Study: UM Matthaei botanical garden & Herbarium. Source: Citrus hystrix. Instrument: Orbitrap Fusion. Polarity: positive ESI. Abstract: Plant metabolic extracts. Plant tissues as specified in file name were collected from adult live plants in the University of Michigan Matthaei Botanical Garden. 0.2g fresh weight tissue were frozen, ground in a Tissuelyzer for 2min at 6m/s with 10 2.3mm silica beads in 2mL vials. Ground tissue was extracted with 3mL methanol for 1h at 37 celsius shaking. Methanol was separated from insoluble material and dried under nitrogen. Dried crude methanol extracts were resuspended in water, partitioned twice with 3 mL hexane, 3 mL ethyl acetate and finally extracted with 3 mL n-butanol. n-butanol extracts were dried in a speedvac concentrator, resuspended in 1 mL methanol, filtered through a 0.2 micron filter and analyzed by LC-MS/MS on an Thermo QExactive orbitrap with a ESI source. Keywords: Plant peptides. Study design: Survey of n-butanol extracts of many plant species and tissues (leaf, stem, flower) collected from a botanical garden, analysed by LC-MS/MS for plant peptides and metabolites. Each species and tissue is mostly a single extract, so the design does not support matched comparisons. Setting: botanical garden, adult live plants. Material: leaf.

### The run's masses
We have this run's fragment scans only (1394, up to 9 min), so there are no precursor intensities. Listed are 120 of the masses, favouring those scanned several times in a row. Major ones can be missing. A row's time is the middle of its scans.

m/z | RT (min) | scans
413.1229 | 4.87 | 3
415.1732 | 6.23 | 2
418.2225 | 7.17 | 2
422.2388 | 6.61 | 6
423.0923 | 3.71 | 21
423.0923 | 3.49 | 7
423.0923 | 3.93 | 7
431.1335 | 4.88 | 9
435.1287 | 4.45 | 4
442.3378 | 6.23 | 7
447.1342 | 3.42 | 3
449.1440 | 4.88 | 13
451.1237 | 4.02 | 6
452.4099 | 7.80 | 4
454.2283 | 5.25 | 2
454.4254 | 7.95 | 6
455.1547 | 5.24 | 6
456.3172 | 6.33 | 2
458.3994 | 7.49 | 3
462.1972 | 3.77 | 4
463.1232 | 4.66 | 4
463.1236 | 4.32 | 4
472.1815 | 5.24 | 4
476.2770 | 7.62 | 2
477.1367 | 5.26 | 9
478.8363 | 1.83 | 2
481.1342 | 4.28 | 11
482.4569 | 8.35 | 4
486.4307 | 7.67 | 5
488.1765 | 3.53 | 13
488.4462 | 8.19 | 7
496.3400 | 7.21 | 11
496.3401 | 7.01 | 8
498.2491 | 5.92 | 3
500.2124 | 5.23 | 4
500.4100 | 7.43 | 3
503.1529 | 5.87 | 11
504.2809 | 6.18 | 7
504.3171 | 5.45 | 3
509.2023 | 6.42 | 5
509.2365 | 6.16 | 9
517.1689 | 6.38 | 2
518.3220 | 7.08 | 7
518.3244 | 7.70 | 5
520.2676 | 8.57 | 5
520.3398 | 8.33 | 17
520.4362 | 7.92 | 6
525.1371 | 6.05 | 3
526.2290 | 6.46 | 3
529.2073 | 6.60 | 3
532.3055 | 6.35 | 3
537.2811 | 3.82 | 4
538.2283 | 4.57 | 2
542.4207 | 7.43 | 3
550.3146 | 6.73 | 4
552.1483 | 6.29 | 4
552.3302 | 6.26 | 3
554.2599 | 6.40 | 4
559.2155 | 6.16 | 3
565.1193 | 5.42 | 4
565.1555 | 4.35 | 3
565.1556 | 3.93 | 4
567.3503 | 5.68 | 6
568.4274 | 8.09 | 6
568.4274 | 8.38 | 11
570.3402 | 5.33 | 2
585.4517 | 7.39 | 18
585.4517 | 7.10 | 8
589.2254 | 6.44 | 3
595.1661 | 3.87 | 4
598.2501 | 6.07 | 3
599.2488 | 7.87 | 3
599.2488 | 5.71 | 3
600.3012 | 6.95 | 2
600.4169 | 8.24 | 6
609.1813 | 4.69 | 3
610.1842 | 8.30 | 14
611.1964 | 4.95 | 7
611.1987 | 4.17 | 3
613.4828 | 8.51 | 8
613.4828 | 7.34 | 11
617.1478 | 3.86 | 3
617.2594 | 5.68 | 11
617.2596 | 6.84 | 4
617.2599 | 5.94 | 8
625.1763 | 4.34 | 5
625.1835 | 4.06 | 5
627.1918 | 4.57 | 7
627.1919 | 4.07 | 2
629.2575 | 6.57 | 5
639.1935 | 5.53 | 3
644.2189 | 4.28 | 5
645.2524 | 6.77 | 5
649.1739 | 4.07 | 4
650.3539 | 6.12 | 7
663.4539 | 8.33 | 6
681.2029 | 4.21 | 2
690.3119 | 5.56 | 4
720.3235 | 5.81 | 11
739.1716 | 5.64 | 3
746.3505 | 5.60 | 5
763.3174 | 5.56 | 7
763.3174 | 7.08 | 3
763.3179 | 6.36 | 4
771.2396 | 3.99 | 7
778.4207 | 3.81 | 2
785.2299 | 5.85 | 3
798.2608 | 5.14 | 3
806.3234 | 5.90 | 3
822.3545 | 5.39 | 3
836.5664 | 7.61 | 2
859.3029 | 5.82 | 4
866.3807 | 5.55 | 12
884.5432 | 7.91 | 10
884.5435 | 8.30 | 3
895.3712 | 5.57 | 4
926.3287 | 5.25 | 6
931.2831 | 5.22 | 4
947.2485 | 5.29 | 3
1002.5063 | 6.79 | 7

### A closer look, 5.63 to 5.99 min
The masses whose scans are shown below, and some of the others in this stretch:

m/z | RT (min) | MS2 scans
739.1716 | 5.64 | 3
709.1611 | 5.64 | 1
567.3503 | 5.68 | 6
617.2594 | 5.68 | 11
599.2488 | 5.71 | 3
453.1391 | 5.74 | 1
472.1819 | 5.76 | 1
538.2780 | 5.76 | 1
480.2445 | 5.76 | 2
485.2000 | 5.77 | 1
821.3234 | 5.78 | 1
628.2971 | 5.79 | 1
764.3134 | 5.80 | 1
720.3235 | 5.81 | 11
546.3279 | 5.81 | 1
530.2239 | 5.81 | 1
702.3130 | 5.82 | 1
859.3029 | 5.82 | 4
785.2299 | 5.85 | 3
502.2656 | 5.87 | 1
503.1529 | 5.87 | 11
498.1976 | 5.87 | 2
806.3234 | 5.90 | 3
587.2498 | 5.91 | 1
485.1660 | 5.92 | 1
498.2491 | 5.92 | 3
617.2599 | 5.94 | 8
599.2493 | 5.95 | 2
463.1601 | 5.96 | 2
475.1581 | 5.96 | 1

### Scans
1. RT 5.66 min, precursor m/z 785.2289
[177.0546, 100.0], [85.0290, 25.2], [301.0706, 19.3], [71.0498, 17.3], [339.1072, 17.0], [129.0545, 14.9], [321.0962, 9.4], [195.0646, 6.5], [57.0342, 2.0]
Composition C38H41O18+; not identified further. Likely class: Flavonoids.
Peak assignments:
  71.0498 C4H7O+
  85.0290 C4H5O2+
  129.0545 C6H9O3+
  177.0546 C10H9O3+
  195.0646 C10H11O4+
  301.0706 C16H13O6+
  321.0962 C16H17O7+
  339.1072 C16H19O8+

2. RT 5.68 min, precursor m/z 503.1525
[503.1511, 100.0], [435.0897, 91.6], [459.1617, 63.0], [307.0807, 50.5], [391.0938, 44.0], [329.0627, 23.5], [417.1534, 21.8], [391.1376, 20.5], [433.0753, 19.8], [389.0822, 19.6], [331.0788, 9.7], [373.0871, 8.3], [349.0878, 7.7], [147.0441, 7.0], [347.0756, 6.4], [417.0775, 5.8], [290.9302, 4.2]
Ion C23H28NaO11+, likely [M+Na]+ of C23H28O11; structure open.
Peak assignments:
  147.0441 C9H7O2+
  307.0807 C15H15O7+
  329.0627 C15H14NaO7+
  331.0788 C15H16NaO7+
  347.0756 C17H15O8+
  391.1376 C18H24NaO8+
  417.1534 C20H26NaO8+ (C3H2O3 lost)
  433.0753 C18H18NaO11+ (C5H10 lost)
  435.0897 C18H20NaO11+ (C5H8 lost)
  459.1617 C22H28NaO9+ (CO2 lost)
  503.1511 C23H28NaO11+ precursor

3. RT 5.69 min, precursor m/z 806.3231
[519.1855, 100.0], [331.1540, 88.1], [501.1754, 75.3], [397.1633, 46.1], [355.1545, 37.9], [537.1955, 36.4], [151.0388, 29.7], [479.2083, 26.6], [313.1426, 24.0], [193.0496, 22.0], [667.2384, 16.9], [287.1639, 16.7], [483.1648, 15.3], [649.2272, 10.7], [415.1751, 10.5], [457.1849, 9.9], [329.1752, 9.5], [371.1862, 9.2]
Ion C39H52NO17+, likely [M+NH4]+ of C39H48O17; structure open.
Peak assignments:
  151.0388 C8H7O3+
  193.0496 C10H9O4+
  287.1639 C18H23O3+
  313.1426 C19H21O4+
  329.1752 C20H25O4+
  331.1540 C19H23O5+
  355.1545 C21H23O5+
  371.1862 C22H27O5+
  415.1751 C23H27O7+
  457.1849 C25H29O8+
  479.2083 C28H31O7+
  483.1648 C26H27O9+
  501.1754 C26H29O10+
  519.1855 C26H31O11+
  537.1955 C26H33O12+

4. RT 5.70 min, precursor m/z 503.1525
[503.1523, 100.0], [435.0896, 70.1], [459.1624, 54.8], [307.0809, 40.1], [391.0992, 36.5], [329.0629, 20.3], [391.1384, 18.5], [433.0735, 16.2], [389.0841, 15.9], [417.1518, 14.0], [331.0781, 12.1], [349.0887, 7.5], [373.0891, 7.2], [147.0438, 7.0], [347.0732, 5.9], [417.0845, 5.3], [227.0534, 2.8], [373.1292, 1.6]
Ion C23H28NaO11+, likely [M+Na]+ of C23H28O11; structure open.
Peak assignments:
  147.0438 C9H7O2+
  307.0809 C15H15O7+
  329.0629 C15H14NaO7+
  331.0781 C15H16NaO7+
  347.0732 C15H16NaO8+
  349.0887 C15H18NaO8+
  373.0891 C17H18NaO8+
  389.0841 C17H18NaO9+
  391.0992 C17H20NaO9+
  391.1384 C20H23O8+
  417.1518 C20H26NaO8+ (C3H2O3 lost)
  433.0735 C18H18NaO11+ (C5H10 lost)
  435.0896 C18H20NaO11+ (C5H8 lost)
  459.1624 C22H28NaO9+ (CO2 lost)
  503.1523 C23H28NaO11+ precursor

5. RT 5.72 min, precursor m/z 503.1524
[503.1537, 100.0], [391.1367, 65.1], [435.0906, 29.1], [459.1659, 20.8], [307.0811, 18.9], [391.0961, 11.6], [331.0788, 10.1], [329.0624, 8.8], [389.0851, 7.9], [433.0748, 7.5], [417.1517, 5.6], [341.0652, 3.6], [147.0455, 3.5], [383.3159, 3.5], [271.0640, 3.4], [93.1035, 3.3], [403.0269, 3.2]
Ion C23H28NaO11+, likely [M+Na]+ of C23H28O11; structure open.
Peak assignments:
  307.0811 C15H15O7+
  329.0624 C15H14NaO7+
  331.0788 C15H16NaO7+
  389.0851 C17H18NaO9+
  391.1367 C18H24NaO8+
  403.0269 C16H12NaO11+
  417.1517 C20H26NaO8+ (C3H2O3 lost)
  433.0748 C18H18NaO11+ (C5H10 lost)
  435.0906 C18H20NaO11+ (C5H8 lost)
  503.1537 C23H28NaO11+ precursor

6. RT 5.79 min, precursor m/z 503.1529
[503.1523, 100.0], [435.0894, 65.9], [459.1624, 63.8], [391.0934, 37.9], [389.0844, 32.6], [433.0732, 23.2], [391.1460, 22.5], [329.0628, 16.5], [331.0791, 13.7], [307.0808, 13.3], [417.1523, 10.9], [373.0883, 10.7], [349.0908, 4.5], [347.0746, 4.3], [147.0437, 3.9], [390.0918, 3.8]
Ion C23H28NaO11+, likely [M+Na]+ of C23H28O11; structure open.
Peak assignments:
  147.0437 C9H7O2+
  307.0808 C15H15O7+
  329.0628 C15H14NaO7+
  331.0791 C15H16NaO7+
  347.0746 C15H16NaO8+
  349.0908 C15H18NaO8+
  389.0844 C17H18NaO9+
  417.1523 C20H26NaO8+ (C3H2O3 lost)
  433.0732 C18H18NaO11+ (C5H10 lost)
  435.0894 C18H20NaO11+ (C5H8 lost)
  459.1624 C22H28NaO9+ (CO2 lost)
  503.1523 C23H28NaO11+ precursor

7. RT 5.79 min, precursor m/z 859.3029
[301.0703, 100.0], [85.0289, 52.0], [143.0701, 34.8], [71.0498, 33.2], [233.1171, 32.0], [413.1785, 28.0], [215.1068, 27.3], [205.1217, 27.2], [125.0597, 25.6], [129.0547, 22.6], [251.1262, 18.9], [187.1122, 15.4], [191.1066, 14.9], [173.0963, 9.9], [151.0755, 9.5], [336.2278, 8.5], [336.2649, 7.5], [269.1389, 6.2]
Low-mass fragments fit 151.0755 C9H11O2+, 143.0701 C7H11O3+, 129.0547 C6H9O3+, 125.0597 C7H9O2+, 85.0289 C4H5O2+.

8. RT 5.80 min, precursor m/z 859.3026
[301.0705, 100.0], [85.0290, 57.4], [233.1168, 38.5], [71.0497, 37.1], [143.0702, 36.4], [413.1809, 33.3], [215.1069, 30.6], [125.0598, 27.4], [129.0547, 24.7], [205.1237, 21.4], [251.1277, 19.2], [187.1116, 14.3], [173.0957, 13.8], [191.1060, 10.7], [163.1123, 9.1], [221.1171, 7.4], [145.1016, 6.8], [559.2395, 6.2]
Low-mass fragments fit 163.1123 C11H15O+, 145.1016 C11H13+, 143.0702 C7H11O3+, 129.0547 C6H9O3+, 125.0598 C7H9O2+, 85.0290 C4H5O2+, 71.0497 C4H7O+.

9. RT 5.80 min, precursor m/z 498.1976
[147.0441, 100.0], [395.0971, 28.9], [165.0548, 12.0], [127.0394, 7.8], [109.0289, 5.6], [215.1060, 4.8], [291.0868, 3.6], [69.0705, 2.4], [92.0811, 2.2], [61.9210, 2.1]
Appears at about the same time as scan 2, and together they fit one molecule, C23H28O11, as [M+Na]+ there and [M+NH4]+ here. The ion is then C23H32NO11+.
Peak assignments:
  109.0289 C6H5O2+
  127.0394 C6H7O3+
  147.0441 C9H7O2+
  165.0548 C9H9O3+
  215.1060 C14H15O2+
  395.0971 C18H19O10+

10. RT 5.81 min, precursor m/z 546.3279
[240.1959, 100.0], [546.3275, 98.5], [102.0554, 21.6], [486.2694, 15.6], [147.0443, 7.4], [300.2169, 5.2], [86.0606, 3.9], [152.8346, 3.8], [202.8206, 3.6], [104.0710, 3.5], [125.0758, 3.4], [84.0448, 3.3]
Candidate ion formulas, none certain: C27H48NO10+, score 0.84. Under C27H48NO10+: assigned ions: 486.2694 C24H40NO9+, 300.2169 C16H30NO4+, 240.1959 C14H26NO2+, 147.0443 C9H7O2+.

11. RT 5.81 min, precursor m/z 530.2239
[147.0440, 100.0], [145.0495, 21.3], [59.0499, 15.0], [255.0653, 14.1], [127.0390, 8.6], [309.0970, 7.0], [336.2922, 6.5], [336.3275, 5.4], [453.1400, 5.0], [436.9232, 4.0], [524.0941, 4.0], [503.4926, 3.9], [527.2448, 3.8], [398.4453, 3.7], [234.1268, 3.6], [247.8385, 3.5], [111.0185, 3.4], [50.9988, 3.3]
Composition C24H36NO12+; not identified further.
Peak assignments:
  59.0499 C3H7O+
  127.0390 C6H7O3+
  145.0495 C6H9O4+
  147.0440 C9H7O2+
  255.0653 C15H11O4+
  309.0970 C15H17O7+
  453.1400 C21H25O11+

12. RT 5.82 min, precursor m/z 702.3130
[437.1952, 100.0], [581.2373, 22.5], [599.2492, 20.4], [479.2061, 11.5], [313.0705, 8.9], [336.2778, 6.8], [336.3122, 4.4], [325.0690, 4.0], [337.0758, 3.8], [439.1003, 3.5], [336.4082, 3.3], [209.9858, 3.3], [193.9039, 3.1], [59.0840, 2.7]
Best ion formula, uncertain: C36H48NO13+.
Peak assignments:
  313.0705 C17H13O6+
  437.1952 C26H29O6+
  479.2061 C28H31O7+
  581.2373 C32H37O10+
  599.2492 C32H39O11+

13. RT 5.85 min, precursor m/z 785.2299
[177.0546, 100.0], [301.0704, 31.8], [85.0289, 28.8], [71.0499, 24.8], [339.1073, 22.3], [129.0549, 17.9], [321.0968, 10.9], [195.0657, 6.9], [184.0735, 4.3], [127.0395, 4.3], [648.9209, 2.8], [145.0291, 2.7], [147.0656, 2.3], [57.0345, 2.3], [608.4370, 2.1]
Composition C38H41O18+; not identified further. Likely class: Flavonoids.
Peak assignments:
  71.0499 C4H7O+
  85.0289 C4H5O2+
  127.0395 C6H7O3+
  129.0549 C6H9O3+
  177.0546 C10H9O3+
  195.0657 C10H11O4+
  301.0704 C16H13O6+
  321.0968 C16H17O7+
  339.1073 C16H19O8+

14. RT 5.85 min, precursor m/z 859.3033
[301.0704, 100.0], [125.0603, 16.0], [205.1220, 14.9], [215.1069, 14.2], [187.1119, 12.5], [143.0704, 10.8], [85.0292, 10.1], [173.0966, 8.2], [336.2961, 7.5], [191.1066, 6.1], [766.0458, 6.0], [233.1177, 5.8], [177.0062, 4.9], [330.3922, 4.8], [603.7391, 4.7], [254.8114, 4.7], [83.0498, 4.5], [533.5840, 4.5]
Low-mass fragments fit 143.0704 C7H11O3+, 125.0603 C7H9O2+.

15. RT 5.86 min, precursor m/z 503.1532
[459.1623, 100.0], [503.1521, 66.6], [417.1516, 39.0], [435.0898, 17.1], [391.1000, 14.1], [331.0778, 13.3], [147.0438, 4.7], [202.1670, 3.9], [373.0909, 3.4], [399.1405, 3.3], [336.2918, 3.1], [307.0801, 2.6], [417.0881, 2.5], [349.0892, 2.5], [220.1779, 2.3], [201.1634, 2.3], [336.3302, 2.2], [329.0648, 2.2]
Ion C23H28NaO11+, likely [M+Na]+ of C23H28O11; structure open.
Peak assignments:
  147.0438 C9H7O2+
  391.1000 C17H20NaO9+
  417.1516 C20H26NaO8+ (C3H2O3 lost)
  435.0898 C18H20NaO11+ (C5H8 lost)
  459.1623 C22H28NaO9+ (CO2 lost)
  503.1521 C23H28NaO11+ precursor

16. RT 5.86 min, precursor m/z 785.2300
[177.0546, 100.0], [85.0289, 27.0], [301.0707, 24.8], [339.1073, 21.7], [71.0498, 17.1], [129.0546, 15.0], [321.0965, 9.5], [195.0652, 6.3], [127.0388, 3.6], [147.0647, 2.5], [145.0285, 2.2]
Composition C38H41O18+; not identified further. Likely class: Flavonoids.
Peak assignments:
  71.0498 C4H7O+
  85.0289 C4H5O2+
  129.0546 C6H9O3+
  177.0546 C10H9O3+
  195.0652 C10H11O4+
  301.0707 C16H13O6+
  321.0965 C16H17O7+
  339.1073 C16H19O8+

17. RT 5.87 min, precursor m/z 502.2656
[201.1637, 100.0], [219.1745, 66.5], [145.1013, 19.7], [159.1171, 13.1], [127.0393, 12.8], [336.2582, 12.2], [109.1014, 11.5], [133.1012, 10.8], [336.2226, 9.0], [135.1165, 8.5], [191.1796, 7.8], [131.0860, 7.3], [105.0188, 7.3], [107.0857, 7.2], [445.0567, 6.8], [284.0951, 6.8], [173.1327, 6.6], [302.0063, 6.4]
Ion C24H40NO10+, likely [M+NH4]+ of C24H36O10; structure open.
Peak assignments:
  105.0188 C3H5O4+
  107.0857 C8H11+
  109.1014 C8H13+
  127.0393 C6H7O3+
  131.0860 C10H11+
  133.1012 C10H13+
  135.1165 C10H15+
  145.1013 C11H13+
  159.1171 C12H15+
  173.1327 C13H17+
  191.1796 C14H23+
  201.1637 C15H21+
  219.1745 C15H23O+

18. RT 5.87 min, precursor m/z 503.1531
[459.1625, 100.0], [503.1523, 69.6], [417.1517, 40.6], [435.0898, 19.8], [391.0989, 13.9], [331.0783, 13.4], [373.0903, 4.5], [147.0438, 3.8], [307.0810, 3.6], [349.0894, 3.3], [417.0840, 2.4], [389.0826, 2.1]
Ion C23H28NaO11+, likely [M+Na]+ of C23H28O11; structure open.
Peak assignments:
  331.0783 C15H16NaO7+
  373.0903 C17H18NaO8+
  417.1517 C20H26NaO8+ (C3H2O3 lost)
  435.0898 C18H20NaO11+ (C5H8 lost)
  459.1625 C22H28NaO9+ (CO2 lost)
  503.1523 C23H28NaO11+ precursor

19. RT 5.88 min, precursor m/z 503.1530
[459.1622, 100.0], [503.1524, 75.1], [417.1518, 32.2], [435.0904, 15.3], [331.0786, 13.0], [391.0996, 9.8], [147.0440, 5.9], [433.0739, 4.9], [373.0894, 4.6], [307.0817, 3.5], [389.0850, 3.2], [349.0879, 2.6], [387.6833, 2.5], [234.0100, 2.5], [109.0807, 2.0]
Ion C23H28NaO11+, likely [M+Na]+ of C23H28O11; structure open.
Peak assignments:
  147.0440 C9H7O2+
  331.0786 C15H16NaO7+
  373.0894 C17H18NaO8+
  391.0996 C17H20NaO9+
  417.1518 C20H26NaO8+ (C3H2O3 lost)
  433.0739 C18H18NaO11+ (C5H10 lost)
  435.0904 C18H20NaO11+ (C5H8 lost)
  459.1622 C22H28NaO9+ (CO2 lost)
  503.1524 C23H28NaO11+ precursor

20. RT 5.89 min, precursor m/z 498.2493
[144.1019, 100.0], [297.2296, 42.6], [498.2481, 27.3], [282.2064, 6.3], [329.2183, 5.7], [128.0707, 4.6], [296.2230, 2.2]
Candidate ion formulas, none certain: C28H36NO7+, score 0.83. Under C28H36NO7+: assigned ions: 282.2064 C16H28NO3+, 144.1019 C7H14NO2+, 128.0707 C6H10NO2+.

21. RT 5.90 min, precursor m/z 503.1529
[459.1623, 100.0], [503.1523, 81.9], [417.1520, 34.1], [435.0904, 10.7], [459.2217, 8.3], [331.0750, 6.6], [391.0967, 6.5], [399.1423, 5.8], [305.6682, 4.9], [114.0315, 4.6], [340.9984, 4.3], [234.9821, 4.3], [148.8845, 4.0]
Ion C23H28NaO11+, likely [M+Na]+ of C23H28O11; structure open.
Peak assignments:
  399.1423 C20H24NaO7+
  417.1520 C20H26NaO8+ (C3H2O3 lost)
  435.0904 C18H20NaO11+ (C5H8 lost)
  459.1623 C22H28NaO9+ (CO2 lost)
  503.1523 C23H28NaO11+ precursor

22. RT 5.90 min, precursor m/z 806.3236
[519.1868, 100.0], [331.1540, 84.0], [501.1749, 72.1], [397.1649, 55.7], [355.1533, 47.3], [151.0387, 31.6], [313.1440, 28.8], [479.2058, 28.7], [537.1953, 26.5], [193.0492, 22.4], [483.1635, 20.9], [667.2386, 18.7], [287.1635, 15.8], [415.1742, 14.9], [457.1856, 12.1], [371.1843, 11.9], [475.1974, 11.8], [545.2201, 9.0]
Ion C39H52NO17+, likely [M+NH4]+ of C39H48O17; structure open.
Peak assignments:
  151.0387 C8H7O3+
  193.0492 C10H9O4+
  287.1635 C18H23O3+
  313.1440 C19H21O4+
  331.1540 C19H23O5+
  355.1533 C21H23O5+
  397.1649 C23H25O6+
  415.1742 C23H27O7+
  457.1856 C25H29O8+
  475.1974 C25H31O9+
  479.2058 C28H31O7+
  501.1749 C26H29O10+
  519.1868 C26H31O11+
  537.1953 C26H33O12+

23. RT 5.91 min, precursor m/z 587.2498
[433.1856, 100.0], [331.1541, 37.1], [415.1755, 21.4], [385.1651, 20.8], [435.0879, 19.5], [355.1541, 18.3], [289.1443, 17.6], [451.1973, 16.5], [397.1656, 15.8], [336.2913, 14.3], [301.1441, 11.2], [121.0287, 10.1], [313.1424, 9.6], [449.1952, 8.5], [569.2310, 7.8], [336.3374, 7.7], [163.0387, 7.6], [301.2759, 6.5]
Ion C31H39O11+, likely [M+H]+ of C31H38O11; structure open. Likely class: Flavonoids.
Peak assignments:
  121.0287 C7H5O2+
  163.0387 C9H7O3+
  289.1443 C17H21O4+
  301.1441 C18H21O4+
  331.1541 C19H23O5+
  355.1541 C21H23O5+
  385.1651 C22H25O6+
  397.1656 C23H25O6+
  415.1755 C23H27O7+
  433.1856 C23H29O8+
  449.1952 C27H29O6+
  451.1973 C23H31O9+

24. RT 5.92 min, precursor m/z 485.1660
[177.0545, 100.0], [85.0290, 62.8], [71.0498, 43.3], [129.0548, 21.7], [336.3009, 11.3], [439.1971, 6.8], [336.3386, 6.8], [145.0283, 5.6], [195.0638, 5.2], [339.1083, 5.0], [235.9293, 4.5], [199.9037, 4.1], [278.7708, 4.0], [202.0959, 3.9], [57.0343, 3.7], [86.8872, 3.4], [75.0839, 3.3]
Composition C22H29O12+; not identified further.
Peak assignments:
  71.0498 C4H7O+
  85.0290 C4H5O2+
  129.0548 C6H9O3+
  145.0283 C9H5O2+
  177.0545 C10H9O3+
  339.1083 C16H19O8+

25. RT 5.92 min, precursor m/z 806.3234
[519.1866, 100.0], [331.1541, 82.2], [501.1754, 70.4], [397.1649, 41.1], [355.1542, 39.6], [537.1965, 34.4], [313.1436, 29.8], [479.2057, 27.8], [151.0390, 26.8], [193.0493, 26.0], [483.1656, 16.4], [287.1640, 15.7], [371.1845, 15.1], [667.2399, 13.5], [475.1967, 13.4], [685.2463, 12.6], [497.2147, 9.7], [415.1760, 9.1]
Ion C39H52NO17+, likely [M+NH4]+ of C39H48O17; structure open.
Peak assignments:
  151.0390 C8H7O3+
  193.0493 C10H9O4+
  287.1640 C18H23O3+
  313.1436 C19H21O4+
  331.1541 C19H23O5+
  355.1542 C21H23O5+
  371.1845 C22H27O5+
  397.1649 C23H25O6+
  415.1760 C23H27O7+
  475.1967 C25H31O9+
  479.2057 C28H31O7+
  483.1656 C26H27O9+
  501.1754 C26H29O10+
  519.1866 C26H31O11+
  537.1965 C26H33O12+

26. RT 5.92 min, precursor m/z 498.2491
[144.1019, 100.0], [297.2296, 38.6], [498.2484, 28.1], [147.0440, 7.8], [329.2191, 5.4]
Formula only (level 4): ion C28H36NO7+; adduct uncertain.
Peak assignments:
  144.1019 C7H14NO2+
  147.0440 C9H7O2+
  498.2484 C28H36NO7+ precursor

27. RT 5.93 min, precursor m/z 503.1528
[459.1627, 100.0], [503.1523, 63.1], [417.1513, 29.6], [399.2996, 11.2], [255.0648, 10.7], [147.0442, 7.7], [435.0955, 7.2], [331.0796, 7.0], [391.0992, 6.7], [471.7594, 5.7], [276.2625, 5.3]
Ion C23H28NaO11+, likely [M+Na]+ of C23H28O11; structure open.
Peak assignments:
  147.0442 C9H7O2+
  255.0648 C15H11O4+
  331.0796 C15H16NaO7+
  391.0992 C17H20NaO9+
  417.1513 C20H26NaO8+ (C3H2O3 lost)
  459.1627 C22H28NaO9+ (CO2 lost)
  503.1523 C23H28NaO11+ precursor

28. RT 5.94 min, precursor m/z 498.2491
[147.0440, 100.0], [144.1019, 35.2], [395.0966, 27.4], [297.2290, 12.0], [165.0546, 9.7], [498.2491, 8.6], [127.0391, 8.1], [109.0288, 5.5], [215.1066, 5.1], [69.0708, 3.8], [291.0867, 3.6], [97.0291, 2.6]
Low-mass fragments fit 144.1019 C7H14NO2+, 127.0391 C6H7O3+, 109.0288 C6H5O2+.

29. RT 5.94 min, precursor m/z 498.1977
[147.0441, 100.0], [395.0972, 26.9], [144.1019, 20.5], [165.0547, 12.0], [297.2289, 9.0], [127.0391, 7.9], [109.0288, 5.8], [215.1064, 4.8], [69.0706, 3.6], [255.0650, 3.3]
This mass peaks at the same time as that of scan 2, and the two masses fit one molecule, C23H28O11, as [M+Na]+ there and [M+NH4]+ here. That would make the ion C23H32NO11+.
Peak assignments:
  109.0288 C6H5O2+
  127.0391 C6H7O3+
  147.0441 C9H7O2+
  165.0547 C9H9O3+
  215.1064 C14H15O2+
  395.0972 C18H19O10+

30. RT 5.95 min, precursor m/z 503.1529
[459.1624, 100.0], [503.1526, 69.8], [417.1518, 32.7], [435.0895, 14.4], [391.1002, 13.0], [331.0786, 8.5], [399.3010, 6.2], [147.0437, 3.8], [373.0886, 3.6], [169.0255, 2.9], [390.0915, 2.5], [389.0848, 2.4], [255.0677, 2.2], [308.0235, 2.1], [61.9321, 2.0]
Ion C23H28NaO11+, likely [M+Na]+ of C23H28O11; structure open.
Peak assignments:
  331.0786 C15H16NaO7+
  391.1002 C17H20NaO9+
  417.1518 C20H26NaO8+ (C3H2O3 lost)
  435.0895 C18H20NaO11+ (C5H8 lost)
  459.1624 C22H28NaO9+ (CO2 lost)
  503.1526 C23H28NaO11+ precursor

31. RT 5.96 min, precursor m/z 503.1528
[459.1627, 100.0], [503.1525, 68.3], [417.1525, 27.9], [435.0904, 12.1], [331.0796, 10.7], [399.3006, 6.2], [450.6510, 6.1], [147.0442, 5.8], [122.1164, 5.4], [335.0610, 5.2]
Ion C23H28NaO11+, likely [M+Na]+ of C23H28O11; structure open.
Peak assignments:
  147.0442 C9H7O2+
  331.0796 C15H16NaO7+
  335.0610 C12H15O11+
  417.1525 C20H26NaO8+ (C3H2O3 lost)
  435.0904 C18H20NaO11+ (C5H8 lost)
  459.1627 C22H28NaO9+ (CO2 lost)
  503.1525 C23H28NaO11+ precursor

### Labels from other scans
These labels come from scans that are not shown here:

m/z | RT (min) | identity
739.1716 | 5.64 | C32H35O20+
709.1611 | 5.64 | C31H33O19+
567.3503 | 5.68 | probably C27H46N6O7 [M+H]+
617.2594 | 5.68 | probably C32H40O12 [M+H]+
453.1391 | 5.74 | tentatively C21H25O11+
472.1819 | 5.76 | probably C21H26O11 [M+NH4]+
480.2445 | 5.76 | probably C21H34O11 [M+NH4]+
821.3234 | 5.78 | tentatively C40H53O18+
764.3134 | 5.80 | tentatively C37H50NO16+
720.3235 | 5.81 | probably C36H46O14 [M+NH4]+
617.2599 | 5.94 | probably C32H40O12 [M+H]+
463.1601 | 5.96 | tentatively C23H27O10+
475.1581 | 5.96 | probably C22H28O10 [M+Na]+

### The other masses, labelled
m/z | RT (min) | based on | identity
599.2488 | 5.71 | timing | probably [M+H-H2O]+ of the molecule that gives 617.2594 (C32H40O12)
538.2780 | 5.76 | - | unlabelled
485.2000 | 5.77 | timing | probably [M+Na]+ of the molecule that gives 480.2445 (C21H34O11)
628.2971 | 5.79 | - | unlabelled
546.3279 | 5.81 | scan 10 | unlabelled
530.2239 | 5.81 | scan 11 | C24H36NO12+
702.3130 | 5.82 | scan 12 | tentatively C36H48NO13+
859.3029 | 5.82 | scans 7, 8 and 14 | unlabelled
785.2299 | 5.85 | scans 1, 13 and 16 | C38H41O18+
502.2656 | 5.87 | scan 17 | probably C24H36O10 [M+NH4]+
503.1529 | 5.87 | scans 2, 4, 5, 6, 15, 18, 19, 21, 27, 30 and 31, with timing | probably [M+Na]+ of the molecule that gives 498.1976 (C23H28O11)
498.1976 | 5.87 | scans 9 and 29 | probably C23H28O11 [M+NH4]+
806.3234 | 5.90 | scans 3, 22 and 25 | probably C39H48O17 [M+NH4]+
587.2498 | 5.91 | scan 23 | probably C31H38O11 [M+H]+
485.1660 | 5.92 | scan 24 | C22H29O12+
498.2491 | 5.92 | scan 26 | C28H36NO7+
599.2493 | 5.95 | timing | probably [M+H-H2O]+ of the molecule that gives 617.2599 (C32H40O12)

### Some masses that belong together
- At 5.68 min, 2 masses probably come from one molecule, C32H40O12: 617.2594 [M+H]+ and 599.2488 [M+H-H2O]+.
- At 5.76 min, 2 masses probably come from one molecule, C21H34O11: 480.2445 [M+NH4]+ and 485.2000 [M+Na]+.
- At 5.87 min, 2 masses probably come from one molecule, C23H28O11: 498.1976 [M+NH4]+ and 503.1529 [M+Na]+.
- At 5.94 min, 2 masses probably come from one molecule, C32H40O12: 617.2599 [M+H]+ and 599.2493 [M+H-H2O]+.